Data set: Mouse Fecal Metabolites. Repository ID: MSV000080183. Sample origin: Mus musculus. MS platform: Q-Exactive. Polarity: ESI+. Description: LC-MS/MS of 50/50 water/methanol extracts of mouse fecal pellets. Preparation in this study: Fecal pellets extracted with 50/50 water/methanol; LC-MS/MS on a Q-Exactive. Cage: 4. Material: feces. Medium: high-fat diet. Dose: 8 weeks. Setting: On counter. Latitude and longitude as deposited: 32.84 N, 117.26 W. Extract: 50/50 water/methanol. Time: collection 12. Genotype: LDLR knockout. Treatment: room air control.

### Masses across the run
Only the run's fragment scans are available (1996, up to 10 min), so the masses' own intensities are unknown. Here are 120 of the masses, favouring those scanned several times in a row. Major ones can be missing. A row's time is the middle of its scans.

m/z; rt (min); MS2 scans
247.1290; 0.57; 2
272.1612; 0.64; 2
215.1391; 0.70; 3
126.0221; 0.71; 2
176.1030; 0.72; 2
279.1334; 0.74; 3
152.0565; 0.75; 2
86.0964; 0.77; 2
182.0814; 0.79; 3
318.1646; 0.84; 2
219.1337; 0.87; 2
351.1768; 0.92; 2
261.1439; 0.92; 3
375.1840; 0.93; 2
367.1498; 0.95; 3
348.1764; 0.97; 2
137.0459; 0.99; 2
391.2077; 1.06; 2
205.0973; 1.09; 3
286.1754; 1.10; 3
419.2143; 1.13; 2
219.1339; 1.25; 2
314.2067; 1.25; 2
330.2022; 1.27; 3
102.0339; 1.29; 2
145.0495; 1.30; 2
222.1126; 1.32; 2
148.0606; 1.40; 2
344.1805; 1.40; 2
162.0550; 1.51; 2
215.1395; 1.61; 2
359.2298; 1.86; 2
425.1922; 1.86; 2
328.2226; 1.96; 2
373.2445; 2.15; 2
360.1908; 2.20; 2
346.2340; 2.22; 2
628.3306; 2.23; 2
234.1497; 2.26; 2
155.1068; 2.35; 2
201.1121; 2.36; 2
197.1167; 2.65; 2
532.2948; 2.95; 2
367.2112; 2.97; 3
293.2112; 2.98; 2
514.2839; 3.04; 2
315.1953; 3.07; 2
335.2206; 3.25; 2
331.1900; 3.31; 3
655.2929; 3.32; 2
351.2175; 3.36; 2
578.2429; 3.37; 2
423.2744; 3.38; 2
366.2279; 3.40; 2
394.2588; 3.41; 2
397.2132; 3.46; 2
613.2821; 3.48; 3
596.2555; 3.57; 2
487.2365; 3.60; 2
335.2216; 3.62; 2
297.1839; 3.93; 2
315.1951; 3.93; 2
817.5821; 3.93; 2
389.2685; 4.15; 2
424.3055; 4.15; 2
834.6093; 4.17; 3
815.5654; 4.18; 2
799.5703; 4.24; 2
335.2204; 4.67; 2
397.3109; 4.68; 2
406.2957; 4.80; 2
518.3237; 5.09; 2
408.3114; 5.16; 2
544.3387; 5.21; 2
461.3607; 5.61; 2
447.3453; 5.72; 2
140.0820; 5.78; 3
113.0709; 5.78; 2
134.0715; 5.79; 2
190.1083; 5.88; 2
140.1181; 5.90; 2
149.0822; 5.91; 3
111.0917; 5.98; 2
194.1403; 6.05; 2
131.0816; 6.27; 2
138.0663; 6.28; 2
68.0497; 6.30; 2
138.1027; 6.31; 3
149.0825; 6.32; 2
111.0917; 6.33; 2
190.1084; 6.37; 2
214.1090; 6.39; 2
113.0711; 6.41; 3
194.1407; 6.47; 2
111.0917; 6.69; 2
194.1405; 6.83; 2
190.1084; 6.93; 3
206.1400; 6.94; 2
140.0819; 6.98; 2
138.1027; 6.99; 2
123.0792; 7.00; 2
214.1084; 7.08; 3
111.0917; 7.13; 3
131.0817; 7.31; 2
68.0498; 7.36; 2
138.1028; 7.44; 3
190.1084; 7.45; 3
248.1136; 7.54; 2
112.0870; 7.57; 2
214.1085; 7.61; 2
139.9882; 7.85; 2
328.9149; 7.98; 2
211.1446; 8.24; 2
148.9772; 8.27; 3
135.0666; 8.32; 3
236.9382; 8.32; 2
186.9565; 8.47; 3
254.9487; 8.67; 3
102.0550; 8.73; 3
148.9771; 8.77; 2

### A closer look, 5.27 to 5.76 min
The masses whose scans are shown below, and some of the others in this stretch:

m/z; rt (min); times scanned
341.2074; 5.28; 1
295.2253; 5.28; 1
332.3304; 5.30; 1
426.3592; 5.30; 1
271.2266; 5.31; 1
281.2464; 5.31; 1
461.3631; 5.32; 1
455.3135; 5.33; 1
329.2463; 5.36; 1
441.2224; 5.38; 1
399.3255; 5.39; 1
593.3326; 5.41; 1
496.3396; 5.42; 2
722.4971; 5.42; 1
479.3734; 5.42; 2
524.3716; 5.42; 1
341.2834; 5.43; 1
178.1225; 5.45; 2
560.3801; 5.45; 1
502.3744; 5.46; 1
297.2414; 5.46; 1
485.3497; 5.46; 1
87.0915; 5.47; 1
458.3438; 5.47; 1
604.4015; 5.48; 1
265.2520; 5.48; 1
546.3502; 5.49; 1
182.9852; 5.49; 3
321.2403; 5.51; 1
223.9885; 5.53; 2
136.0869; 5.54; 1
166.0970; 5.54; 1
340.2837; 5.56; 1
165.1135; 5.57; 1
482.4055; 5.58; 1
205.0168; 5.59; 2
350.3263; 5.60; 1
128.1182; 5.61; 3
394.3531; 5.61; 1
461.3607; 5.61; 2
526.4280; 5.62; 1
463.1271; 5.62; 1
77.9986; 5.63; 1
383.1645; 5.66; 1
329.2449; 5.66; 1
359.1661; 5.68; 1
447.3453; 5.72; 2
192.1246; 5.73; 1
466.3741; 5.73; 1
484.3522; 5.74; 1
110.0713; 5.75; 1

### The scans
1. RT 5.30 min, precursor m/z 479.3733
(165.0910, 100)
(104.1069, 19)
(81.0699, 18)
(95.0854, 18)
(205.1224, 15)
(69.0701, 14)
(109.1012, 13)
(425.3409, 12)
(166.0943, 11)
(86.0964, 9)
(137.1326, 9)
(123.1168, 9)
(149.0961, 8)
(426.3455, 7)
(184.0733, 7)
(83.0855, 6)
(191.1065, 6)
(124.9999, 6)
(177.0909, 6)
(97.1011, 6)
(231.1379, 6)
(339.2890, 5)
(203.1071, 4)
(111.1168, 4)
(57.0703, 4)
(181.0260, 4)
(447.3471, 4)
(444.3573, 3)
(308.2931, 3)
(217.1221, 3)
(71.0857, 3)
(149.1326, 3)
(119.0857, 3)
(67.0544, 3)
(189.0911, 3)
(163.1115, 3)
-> Tentatively Cc1c(C)c2c(c(C)c1O)CCC(C)(CCCC(C)CCCC(C)(O)CCC(O)C(C)(C)O)O2 or a related isomer (C29H50O5, [M+H]+).
Possible structures for C29H50O5 [M+H]+ (probability):
  0.11 Cc1c(C)c2c(c(C)c1O)CCC(C)(CCCC(C)CCCC(C)(O)CCC(O)C(C)(C)O)O2
  0.06 CCC(O)C(O)CCC(C)(O)CCCC(C)CCCC1(C)CCc2c(C)c(O)c(C)c(C)c2O1
  0.04 Cc1c(C)c2c(c(C)c1O)CCC(C)(CCCC(CO)CCCC(CO)CCCC(C)CO)O2
  0.79 something else
Peak assignments:
  447.3471 = C28H47O4+ loss of CH4O
  425.3409 = C29H45O2+ loss of 3 H2O
  339.2890 = C21H39O3+
  231.1379 = C15H19O2+
  205.1224 = C13H17O2+
  203.1071 = C13H15O2+
  191.1065 = C12H15O2+
  177.0909 = C11H13O2+
  165.0910 = C10H13O2+
  149.0961 = C10H13O+
  137.1326 = C10H17+
  123.1168 = C9H15+
  111.1168 = C8H15+
  109.1012 = C8H13+
  97.1011 = C7H13+
  95.0854 = C7H11+
  83.0855 = C6H11+
  81.0699 = C6H9+
  69.0701 = C5H9+
  57.0703 = C4H9+

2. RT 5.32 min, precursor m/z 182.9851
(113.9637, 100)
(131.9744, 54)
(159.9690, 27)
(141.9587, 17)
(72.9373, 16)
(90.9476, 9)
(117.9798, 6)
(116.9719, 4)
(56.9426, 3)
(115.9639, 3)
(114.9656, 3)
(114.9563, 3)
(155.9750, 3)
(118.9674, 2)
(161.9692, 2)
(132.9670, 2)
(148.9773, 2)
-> Reads as inorganic or metal-containing ion.

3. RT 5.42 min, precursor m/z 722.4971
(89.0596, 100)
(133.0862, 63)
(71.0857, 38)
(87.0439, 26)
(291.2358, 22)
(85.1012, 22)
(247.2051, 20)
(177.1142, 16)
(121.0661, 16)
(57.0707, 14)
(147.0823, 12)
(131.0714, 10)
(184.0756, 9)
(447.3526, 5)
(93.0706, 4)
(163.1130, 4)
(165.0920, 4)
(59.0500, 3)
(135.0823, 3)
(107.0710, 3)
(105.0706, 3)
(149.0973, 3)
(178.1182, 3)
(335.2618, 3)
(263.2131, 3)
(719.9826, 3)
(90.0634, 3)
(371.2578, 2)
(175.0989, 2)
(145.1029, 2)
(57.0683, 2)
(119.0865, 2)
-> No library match. No confident formula. By mass alone: 89.0596 C4H9O2+, 87.0439 C4H7O2+, 85.1012 C6H13+, 71.0857 C5H11+, 57.0707 C4H9+. Possible markers: 89.0596 (polyethylene glycol unit).

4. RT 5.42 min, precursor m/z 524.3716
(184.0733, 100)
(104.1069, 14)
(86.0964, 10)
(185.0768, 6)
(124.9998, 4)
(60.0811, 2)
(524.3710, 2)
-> LPC 18:0, C26H54NO7P, [M+H]+; lysophosphatidylcholine by its class-specific fragments.
Peak assignments:
  524.3710 = C26H55NO7P+ precursor
  184.0733 = C5H15NO4P+
  124.9998 = C2H6O4P+
  104.1069 = C5H14NO+
  86.0964 = C5H12N+

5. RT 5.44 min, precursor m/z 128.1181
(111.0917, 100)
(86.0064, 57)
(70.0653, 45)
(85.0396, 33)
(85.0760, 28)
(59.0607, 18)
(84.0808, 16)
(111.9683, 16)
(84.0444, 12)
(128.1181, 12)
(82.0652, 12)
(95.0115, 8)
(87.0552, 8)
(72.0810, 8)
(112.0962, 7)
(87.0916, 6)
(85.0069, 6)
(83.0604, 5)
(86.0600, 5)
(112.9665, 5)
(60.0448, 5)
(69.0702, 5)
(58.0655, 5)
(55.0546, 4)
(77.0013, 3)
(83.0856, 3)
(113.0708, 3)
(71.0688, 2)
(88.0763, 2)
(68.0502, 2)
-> Ion C6H14N3+, likely [M+H]+ of C6H13N3; structure open.
Peak assignments:
  128.1181 = C6H14N3+ precursor
  111.0917 = C6H11N2+ loss of NH3
  87.0916 = C4H11N2+ loss of C2H3N
  85.0760 = C4H9N2+ loss of C2H5N
  84.0808 = C5H10N+ loss of CH4N2
  83.0604 = C4H7N2+ loss of C2H7N
  82.0652 = C5H8N+ loss of CH6N2
  72.0810 = C4H10N+ loss of C2H4N2
  70.0653 = C4H8N+ loss of C2H6N2
  69.0702 = C5H9+ loss of CH5N3
  59.0607 = C2H7N2+ loss of C4H7N
  58.0655 = C3H8N+ loss of C3H6N2
  55.0546 = C4H7+ loss of C2H7N3

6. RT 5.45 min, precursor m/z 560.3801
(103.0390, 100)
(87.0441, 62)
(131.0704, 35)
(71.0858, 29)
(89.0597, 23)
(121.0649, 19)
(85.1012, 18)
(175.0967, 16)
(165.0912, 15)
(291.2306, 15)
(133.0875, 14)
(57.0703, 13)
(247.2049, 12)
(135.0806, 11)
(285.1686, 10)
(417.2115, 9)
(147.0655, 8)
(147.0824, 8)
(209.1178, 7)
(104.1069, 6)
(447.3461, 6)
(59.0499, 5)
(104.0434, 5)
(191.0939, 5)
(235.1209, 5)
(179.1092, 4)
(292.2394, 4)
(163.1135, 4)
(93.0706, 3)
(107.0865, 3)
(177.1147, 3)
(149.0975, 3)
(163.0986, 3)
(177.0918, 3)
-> Tentatively CCCCCCCCCc1ccc(OCCOCCOCCOCCOCCOCCOCC(=O)O)cc1 or a related isomer (C29H50O9, [M+NH4]+).
Possible structures for C29H50O9 [M+NH4]+ (probability):
  0.36 CCCCCCCCCc1ccc(OCCOCCOCCOCCOCCOCCOCC(=O)O)cc1
  0.08 CCC(C)CCC(CC)c1ccc(OCCOCCOCCOCCOCCOCCOCC(=O)O)cc1
  0.56 something else
Peak assignments:
  447.3461 = C28H47O4+
  417.2115 = C20H33O9+
  291.2306 = C19H31O2+
  285.1686 = C15H25O5+
  247.2049 = C17H27O+
  209.1178 = C12H17O3+
  175.0967 = C8H15O4+
  165.0912 = C10H13O2+
  147.0655 = C6H11O4+
  135.0806 = C9H11O+
  131.0704 = C6H11O3+
  121.0649 = C8H9O+
  103.0390 = C4H7O3+
  89.0597 = C4H9O2+
  87.0441 = C4H7O2+
  85.1012 = C6H13+
  71.0858 = C5H11+
  59.0499 = C3H7O+
  57.0703 = C4H9+

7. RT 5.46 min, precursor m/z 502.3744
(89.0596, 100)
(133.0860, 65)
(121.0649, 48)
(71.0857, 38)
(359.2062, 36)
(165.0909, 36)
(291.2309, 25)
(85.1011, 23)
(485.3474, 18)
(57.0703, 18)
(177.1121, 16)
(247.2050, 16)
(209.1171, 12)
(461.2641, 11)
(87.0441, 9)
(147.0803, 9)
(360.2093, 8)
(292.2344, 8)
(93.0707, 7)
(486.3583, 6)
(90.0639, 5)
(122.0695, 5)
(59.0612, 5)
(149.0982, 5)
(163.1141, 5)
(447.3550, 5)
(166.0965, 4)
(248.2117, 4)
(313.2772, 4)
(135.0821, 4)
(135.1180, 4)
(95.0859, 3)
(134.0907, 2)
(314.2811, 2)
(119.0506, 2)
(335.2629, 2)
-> Ion C27H52NO7+, likely [M+NH4]+ of C27H48O7; structure open. Class: Benzene and substituted derivatives.
Possible structures for C27H48O7 [M+NH4]+ (probability):
  0.21 CCCCCCC(C)(C)c1ccc(OCCOCCOCCOCCOCCOCCO)cc1
  0.14 CCCCCCCCCc1ccc(OCCOCCOCCOCCOCCOCCO)cc1
  0.65 something else
Peak assignments:
  485.3474 = C27H49O7+ loss of NH3
  359.2062 = C18H31O7+
  247.2050 = C17H27O+
  209.1171 = C12H17O3+
  165.0909 = C10H13O2+
  147.0803 = C10H11O+
  121.0649 = C8H9O+
  93.0707 = C7H9+
  87.0441 = C4H7O2+
  85.1011 = C6H13+
  71.0857 = C5H11+
  57.0703 = C4H9+

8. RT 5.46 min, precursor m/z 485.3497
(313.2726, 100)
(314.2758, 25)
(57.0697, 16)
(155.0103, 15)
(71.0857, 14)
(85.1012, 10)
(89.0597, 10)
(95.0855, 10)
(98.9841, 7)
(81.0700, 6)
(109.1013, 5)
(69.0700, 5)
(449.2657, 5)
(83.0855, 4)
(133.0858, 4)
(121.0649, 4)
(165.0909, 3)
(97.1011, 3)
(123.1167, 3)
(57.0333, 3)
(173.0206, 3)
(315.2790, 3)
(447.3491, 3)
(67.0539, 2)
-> Elutes with scan 7, and the two masses fit one molecule, C27H48O7, as [M+NH4]+ there and [M+H]+ here. Going by this scan only: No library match. No confident formula. By mass alone: 109.1013 C8H13+, 95.0855 C7H11+, 89.0597 C4H9O2+, 85.1012 C6H13+, 81.0700 C6H9+, 71.0857 C5H11+, 57.0697 C4H9+.

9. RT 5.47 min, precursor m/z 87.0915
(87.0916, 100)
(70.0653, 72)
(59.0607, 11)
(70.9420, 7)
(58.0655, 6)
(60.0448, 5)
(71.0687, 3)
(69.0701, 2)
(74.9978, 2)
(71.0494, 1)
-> [M+H]+ of C4H10N2; best candidate, uncertain: Piperazine, C1CNCCN1.
Possible structures for C4H10N2 [M+H]+ (probability):
  0.70 Piperazine, C1CNCCN1
  0.04 pyrrolidin-3-amine, NC1CCNC1
  0.26 something else
Peak assignments:
  87.0916 = C4H11N2+ precursor
  70.0653 = C4H8N+ loss of NH3
  59.0607 = C2H7N2+ loss of C2H4
  58.0655 = C3H8N+ loss of CH3N

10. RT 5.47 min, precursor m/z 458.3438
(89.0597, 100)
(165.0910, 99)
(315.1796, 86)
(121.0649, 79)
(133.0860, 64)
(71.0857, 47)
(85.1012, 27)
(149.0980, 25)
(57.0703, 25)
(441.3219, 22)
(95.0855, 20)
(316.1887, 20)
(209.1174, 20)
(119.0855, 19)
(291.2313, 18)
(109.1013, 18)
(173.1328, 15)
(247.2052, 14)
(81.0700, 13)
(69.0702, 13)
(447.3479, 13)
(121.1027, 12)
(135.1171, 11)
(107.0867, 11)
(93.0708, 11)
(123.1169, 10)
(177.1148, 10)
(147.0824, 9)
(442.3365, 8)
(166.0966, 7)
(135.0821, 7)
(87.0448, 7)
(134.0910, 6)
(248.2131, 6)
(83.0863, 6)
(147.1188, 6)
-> Ion C25H48NO6+, likely [M+NH4]+ of C25H44O6; structure open. Class: Benzene and substituted derivatives.
Possible structures for C25H44O6 [M+NH4]+ (probability):
  0.28 CCCCCCC(C)(C)c1ccc(OCCOCCOCCOCCOCCO)cc1
  0.14 CCCCCCCCCc1ccc(OCCOCCOCCOCCOCCO)cc1
  0.58 something else
Peak assignments:
  441.3219 = C25H45O6+ loss of NH3
  315.1796 = C16H27O6+
  247.2052 = C17H27O+
  209.1174 = C12H17O3+
  173.1328 = C13H17+
  165.0910 = C10H13O2+
  135.1171 = C10H15+
  123.1169 = C9H15+
  121.0649 = C8H9O+
  119.0855 = C9H11+
  109.1013 = C8H13+
  95.0855 = C7H11+
  93.0708 = C7H9+
  87.0448 = C4H7O2+
  85.1012 = C6H13+
  83.0863 = C6H11+
  81.0700 = C6H9+
  71.0857 = C5H11+
  69.0702 = C5H9+
  57.0703 = C4H9+

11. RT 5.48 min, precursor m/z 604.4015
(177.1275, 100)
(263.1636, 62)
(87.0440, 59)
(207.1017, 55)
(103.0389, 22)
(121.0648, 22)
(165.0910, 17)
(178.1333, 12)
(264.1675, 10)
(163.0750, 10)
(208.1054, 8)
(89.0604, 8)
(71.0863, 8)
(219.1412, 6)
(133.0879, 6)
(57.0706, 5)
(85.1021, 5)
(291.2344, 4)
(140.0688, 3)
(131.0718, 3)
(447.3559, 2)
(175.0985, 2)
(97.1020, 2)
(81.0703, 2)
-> Ion formula probably C31H58NO10+. This scan alone may not settle the call.
Possible structures for C31H54O10 [M+NH4]+ (probability):
  0.27 CCCCCCCCCc1ccc(OCCOCCOCCOCCOCCOCCOCCOCC(=O)O)cc1
  0.04 CCC(C)CCC(CC)c1ccc(OCCOCCOCCOCCOCCOCCOCCOCC(=O)O)cc1
  0.69 something else
Peak assignments:
  263.1636 = C16H23O3+
  207.1017 = C12H15O3+
  177.1275 = C12H17O+
  165.0910 = C10H13O2+
  163.0750 = C10H11O2+
  121.0648 = C8H9O+
  103.0389 = C4H7O3+
  89.0604 = C4H9O2+
  87.0440 = C4H7O2+
  85.1021 = C6H13+
  71.0863 = C5H11+
  57.0706 = C4H9+

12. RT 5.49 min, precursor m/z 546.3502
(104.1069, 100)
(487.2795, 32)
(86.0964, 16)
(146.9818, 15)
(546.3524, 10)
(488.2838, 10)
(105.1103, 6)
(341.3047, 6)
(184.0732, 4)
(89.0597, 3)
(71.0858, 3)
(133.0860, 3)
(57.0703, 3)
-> Elutes with scan 4, and the two masses fit one molecule, C26H54NO7P, as [M+H]+ there and [M+Na]+ here. So this ion is probably C26H54NNaO7P+.
Peak assignments:
  546.3524 = C26H54NNaO7P+ precursor
  487.2795 = C23H45NaO7P+ loss of C3H9N
  341.3047 = C21H41O3+
  146.9818 = C2H5NaO4P+
  104.1069 = C5H14NO+
  86.0964 = C5H12N+

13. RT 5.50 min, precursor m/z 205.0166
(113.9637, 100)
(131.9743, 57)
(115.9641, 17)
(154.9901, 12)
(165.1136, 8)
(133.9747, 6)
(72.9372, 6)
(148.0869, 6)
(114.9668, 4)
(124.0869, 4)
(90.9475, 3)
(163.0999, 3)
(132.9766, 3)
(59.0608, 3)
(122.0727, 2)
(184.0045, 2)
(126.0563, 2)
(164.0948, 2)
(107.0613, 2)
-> Probably not a sample metabolite as such: iron adduct ion, FeC7H9N4+.

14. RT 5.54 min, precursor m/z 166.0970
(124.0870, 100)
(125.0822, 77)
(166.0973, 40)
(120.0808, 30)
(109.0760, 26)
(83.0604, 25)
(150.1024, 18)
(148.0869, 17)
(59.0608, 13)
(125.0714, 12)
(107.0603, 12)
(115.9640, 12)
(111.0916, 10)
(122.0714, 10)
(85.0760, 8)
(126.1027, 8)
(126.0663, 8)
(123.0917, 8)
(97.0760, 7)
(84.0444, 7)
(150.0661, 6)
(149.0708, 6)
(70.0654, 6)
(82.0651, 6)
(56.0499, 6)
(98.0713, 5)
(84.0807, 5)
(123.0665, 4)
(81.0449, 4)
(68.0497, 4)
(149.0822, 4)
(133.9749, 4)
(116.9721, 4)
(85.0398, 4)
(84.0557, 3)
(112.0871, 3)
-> Ion C8H12N3O+, likely [M+H]+ of C8H11N3O; structure open.
Possible structures for C8H11N3O [M+H]+ (probability):
  0.09 N-(2,5-dimethylpyrimidin-4-yl)acetamide, CC(=O)Nc1nc(C)ncc1C (in silico)
  0.04 CC(=O)Nc1cnc(C)nc1C (in silico)
  0.04 CC(=O)Nc1nc(C)cnc1C (in silico)
  0.83 something else
Peak assignments:
  166.0973 = C8H12N3O+ precursor
  150.0661 = C7H8N3O+ loss of CH4
  149.0708 = C8H9N2O+ loss of NH3
  148.0869 = C8H10N3+ loss of H2O
  126.0663 = C5H8N3O+ loss of C3H4
  125.0714 = C6H9N2O+ loss of C2H3N
  124.0870 = C6H10N3+ loss of C2H2O
  123.0917 = C7H11N2+ loss of HNCO
  122.0714 = C6H8N3+ loss of C2H4O
  111.0916 = C6H11N2+ loss of C2HNO
  109.0760 = C6H9N2+ loss of C2H3NO
  107.0603 = C6H7N2+ loss of C2H5NO
  98.0713 = C4H8N3+ loss of C4H4O
  97.0760 = C5H9N2+ loss of C3H3NO
  85.0760 = C4H9N2+ loss of C4H3NO
  84.0807 = C5H10N+ loss of C3H2N2O
  84.0444 = C4H6NO+ loss of C4H6N2
  83.0604 = C4H7N2+ loss of C4H5NO
  82.0651 = C5H8N+ loss of C3H4N2O
  70.0654 = C4H8N+ loss of C4H4N2O
  59.0608 = C2H7N2+
  56.0499 = C3H6N+

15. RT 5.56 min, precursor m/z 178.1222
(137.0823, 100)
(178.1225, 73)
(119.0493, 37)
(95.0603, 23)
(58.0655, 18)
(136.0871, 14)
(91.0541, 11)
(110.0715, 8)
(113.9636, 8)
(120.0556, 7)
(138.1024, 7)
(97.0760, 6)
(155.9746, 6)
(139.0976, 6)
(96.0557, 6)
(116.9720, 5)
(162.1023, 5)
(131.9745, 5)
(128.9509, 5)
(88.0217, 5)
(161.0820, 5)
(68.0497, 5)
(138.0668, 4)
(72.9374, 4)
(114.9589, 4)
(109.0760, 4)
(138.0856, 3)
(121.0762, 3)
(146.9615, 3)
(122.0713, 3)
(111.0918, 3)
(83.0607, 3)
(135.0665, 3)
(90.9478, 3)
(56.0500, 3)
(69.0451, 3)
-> Composition C11H16NO+; not identified further. This scan alone may not settle the call.

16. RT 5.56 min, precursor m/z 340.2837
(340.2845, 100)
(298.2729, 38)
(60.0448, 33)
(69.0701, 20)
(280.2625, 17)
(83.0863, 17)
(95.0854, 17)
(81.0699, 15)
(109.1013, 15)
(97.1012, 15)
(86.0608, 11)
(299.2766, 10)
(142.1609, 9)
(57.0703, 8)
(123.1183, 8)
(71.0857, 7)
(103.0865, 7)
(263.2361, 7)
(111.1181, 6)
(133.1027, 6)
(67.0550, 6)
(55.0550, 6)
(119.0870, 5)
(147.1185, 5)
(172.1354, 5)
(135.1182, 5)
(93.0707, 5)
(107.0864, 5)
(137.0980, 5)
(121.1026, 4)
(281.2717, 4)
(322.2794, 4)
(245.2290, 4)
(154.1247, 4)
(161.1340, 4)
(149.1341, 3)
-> Ion C20H38NO3+, likely [M+H]+ of C20H37NO3; structure open. Class: Fatty Acyls.
Peak assignments:
  340.2845 = C20H38NO3+ precursor
  298.2729 = C18H36NO2+ loss of C2H2O
  280.2625 = C18H34NO+ loss of C2H4O2
  263.2361 = C18H31O+ loss of C2H7NO2
  109.1013 = C8H13+
  107.0864 = C8H11+
  97.1012 = C7H13+
  95.0854 = C7H11+
  93.0707 = C7H9+
  86.0608 = C4H8NO+
  83.0863 = C6H11+
  81.0699 = C6H9+
  71.0857 = C5H11+
  69.0701 = C5H9+
  67.0550 = C5H7+
  60.0448 = C2H6NO+
  57.0703 = C4H9+
  55.0550 = C4H7+

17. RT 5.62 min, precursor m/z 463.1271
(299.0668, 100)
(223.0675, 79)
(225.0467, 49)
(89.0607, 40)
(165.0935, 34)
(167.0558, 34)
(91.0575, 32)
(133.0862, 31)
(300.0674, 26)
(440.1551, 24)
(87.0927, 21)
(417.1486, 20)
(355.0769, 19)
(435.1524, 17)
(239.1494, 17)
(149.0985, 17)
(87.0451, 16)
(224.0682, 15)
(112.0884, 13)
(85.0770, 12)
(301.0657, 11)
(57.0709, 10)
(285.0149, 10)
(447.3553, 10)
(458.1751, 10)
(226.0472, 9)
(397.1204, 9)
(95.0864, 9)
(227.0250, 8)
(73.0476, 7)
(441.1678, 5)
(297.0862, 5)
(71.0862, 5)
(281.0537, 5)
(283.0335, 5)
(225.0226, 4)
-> Reads as siloxane background ion.

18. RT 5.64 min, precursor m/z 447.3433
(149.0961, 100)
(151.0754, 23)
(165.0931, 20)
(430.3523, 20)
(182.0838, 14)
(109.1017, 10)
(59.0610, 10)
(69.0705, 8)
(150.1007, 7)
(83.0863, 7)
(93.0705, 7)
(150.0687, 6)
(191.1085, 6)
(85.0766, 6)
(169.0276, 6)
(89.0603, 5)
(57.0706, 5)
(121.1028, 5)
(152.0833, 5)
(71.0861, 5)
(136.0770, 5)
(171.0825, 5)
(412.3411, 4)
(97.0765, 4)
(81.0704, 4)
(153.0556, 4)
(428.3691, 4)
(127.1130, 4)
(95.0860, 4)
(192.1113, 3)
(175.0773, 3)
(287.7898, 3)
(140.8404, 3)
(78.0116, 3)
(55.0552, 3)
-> Ion formula probably C28H47O4+. This scan alone may not settle the call.
Peak assignments:
  153.0556 = C8H9O3+
  151.0754 = C9H11O2+
  149.0961 = C10H13O+
  109.1017 = C8H13+
  93.0705 = C7H9+
  83.0863 = C6H11+
  81.0704 = C6H9+
  71.0861 = C5H11+
  69.0705 = C5H9+
  57.0706 = C4H9+

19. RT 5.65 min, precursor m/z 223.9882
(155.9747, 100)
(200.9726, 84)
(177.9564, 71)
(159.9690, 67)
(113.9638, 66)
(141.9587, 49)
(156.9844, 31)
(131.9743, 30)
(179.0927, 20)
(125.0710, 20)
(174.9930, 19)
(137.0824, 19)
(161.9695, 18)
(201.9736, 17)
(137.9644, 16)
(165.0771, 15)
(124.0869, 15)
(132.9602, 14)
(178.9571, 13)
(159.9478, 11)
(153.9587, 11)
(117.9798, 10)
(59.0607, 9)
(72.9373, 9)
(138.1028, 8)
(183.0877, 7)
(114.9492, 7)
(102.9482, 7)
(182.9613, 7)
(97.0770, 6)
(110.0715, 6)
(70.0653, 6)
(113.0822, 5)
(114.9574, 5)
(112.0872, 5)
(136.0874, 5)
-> Reads as inorganic or metal-containing ion.

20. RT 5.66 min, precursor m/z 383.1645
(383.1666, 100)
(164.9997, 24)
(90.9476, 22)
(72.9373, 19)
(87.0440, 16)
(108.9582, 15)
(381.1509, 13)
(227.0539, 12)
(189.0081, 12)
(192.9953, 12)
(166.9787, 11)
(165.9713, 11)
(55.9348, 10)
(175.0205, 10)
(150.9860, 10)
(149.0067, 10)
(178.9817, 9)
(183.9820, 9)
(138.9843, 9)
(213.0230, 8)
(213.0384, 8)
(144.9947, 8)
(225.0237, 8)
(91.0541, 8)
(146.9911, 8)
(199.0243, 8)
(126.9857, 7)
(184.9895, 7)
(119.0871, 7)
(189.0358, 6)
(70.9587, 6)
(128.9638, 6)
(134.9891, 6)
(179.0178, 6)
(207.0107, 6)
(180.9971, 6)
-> Probably not a sample metabolite as such: iron adduct ion, FeC14H35N2O4S+.

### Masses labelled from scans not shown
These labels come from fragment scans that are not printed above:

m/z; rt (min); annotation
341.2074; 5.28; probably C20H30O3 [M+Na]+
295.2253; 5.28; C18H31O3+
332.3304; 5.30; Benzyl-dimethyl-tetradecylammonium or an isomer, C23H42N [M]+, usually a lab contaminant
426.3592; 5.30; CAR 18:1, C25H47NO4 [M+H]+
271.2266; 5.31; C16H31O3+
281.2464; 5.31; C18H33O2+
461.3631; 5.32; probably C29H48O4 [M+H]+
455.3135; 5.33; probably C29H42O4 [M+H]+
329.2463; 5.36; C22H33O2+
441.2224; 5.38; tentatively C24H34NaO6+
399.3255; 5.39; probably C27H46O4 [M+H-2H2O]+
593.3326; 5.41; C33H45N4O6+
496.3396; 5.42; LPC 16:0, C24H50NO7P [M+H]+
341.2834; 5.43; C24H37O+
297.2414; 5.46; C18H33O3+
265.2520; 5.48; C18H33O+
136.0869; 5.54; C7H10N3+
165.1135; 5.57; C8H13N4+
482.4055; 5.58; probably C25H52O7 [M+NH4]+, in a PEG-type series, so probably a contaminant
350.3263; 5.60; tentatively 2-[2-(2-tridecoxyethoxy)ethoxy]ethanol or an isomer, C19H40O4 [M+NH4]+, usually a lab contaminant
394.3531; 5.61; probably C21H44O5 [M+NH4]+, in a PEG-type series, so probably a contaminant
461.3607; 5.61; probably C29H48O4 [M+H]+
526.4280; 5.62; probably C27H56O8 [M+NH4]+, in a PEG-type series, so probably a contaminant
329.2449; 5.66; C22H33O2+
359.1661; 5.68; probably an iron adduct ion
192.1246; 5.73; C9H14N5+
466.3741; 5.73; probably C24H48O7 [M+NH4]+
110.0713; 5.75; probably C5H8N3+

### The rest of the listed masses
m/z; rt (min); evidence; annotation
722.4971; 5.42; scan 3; no label
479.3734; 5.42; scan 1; tentatively Cc1c(C)c2c(c(C)c1O)CCC(C)(CCCC(C)CCCC(C)(O)CCC(O)C(C)(C)O)O2 or an isomer, C29H50O5 [M+H]+
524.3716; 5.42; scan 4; LPC 18:0, C26H54NO7P [M+H]+
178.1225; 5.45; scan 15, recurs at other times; probably C11H16NO+ (perhaps background, or a peak's tail)
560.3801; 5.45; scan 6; tentatively CCCCCCCCCc1ccc(OCCOCCOCCOCCOCCOCCOCC(=O)O)cc1 or an isomer, C29H50O9 [M+NH4]+, usually a lab contaminant
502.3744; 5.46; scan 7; probably C27H48O7 [M+NH4]+
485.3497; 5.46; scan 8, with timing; probably [M+H]+ of the molecule that gives 502.3744 (C27H48O7)
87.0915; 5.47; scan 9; tentatively Piperazine, C4H10N2 [M+H]+
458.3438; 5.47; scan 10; probably C25H44O6 [M+NH4]+
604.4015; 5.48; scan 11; tentatively C31H58NO10+
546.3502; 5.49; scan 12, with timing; probably [M+Na]+ of the molecule that gives 524.3716 (LPC 18:0)
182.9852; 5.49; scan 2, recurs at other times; probably an inorganic or metal-containing ion (perhaps background, or a peak's tail)
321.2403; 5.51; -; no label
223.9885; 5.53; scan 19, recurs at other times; probably an inorganic or metal-containing ion (perhaps background, or a peak's tail)
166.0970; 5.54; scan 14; probably C8H11N3O [M+H]+
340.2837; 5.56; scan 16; probably C20H37NO3 [M+H]+
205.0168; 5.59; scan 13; probably an iron adduct ion
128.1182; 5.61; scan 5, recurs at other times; probably C6H13N3 [M+H]+ (perhaps background, or a peak's tail)
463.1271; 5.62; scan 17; probably a siloxane background ion
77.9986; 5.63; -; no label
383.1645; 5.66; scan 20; probably an iron adduct ion
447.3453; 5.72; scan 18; tentatively C28H47O4+
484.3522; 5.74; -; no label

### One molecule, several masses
- At 5.42 min, 2 masses probably come from one molecule, LPC 18:0 (C26H54NO7P): 524.3716 [M+H]+ and 546.3502 [M+Na]+.
- At 5.46 min, 2 masses probably come from one molecule, C27H48O7: 502.3744 [M+NH4]+ and 485.3497 [M+H]+.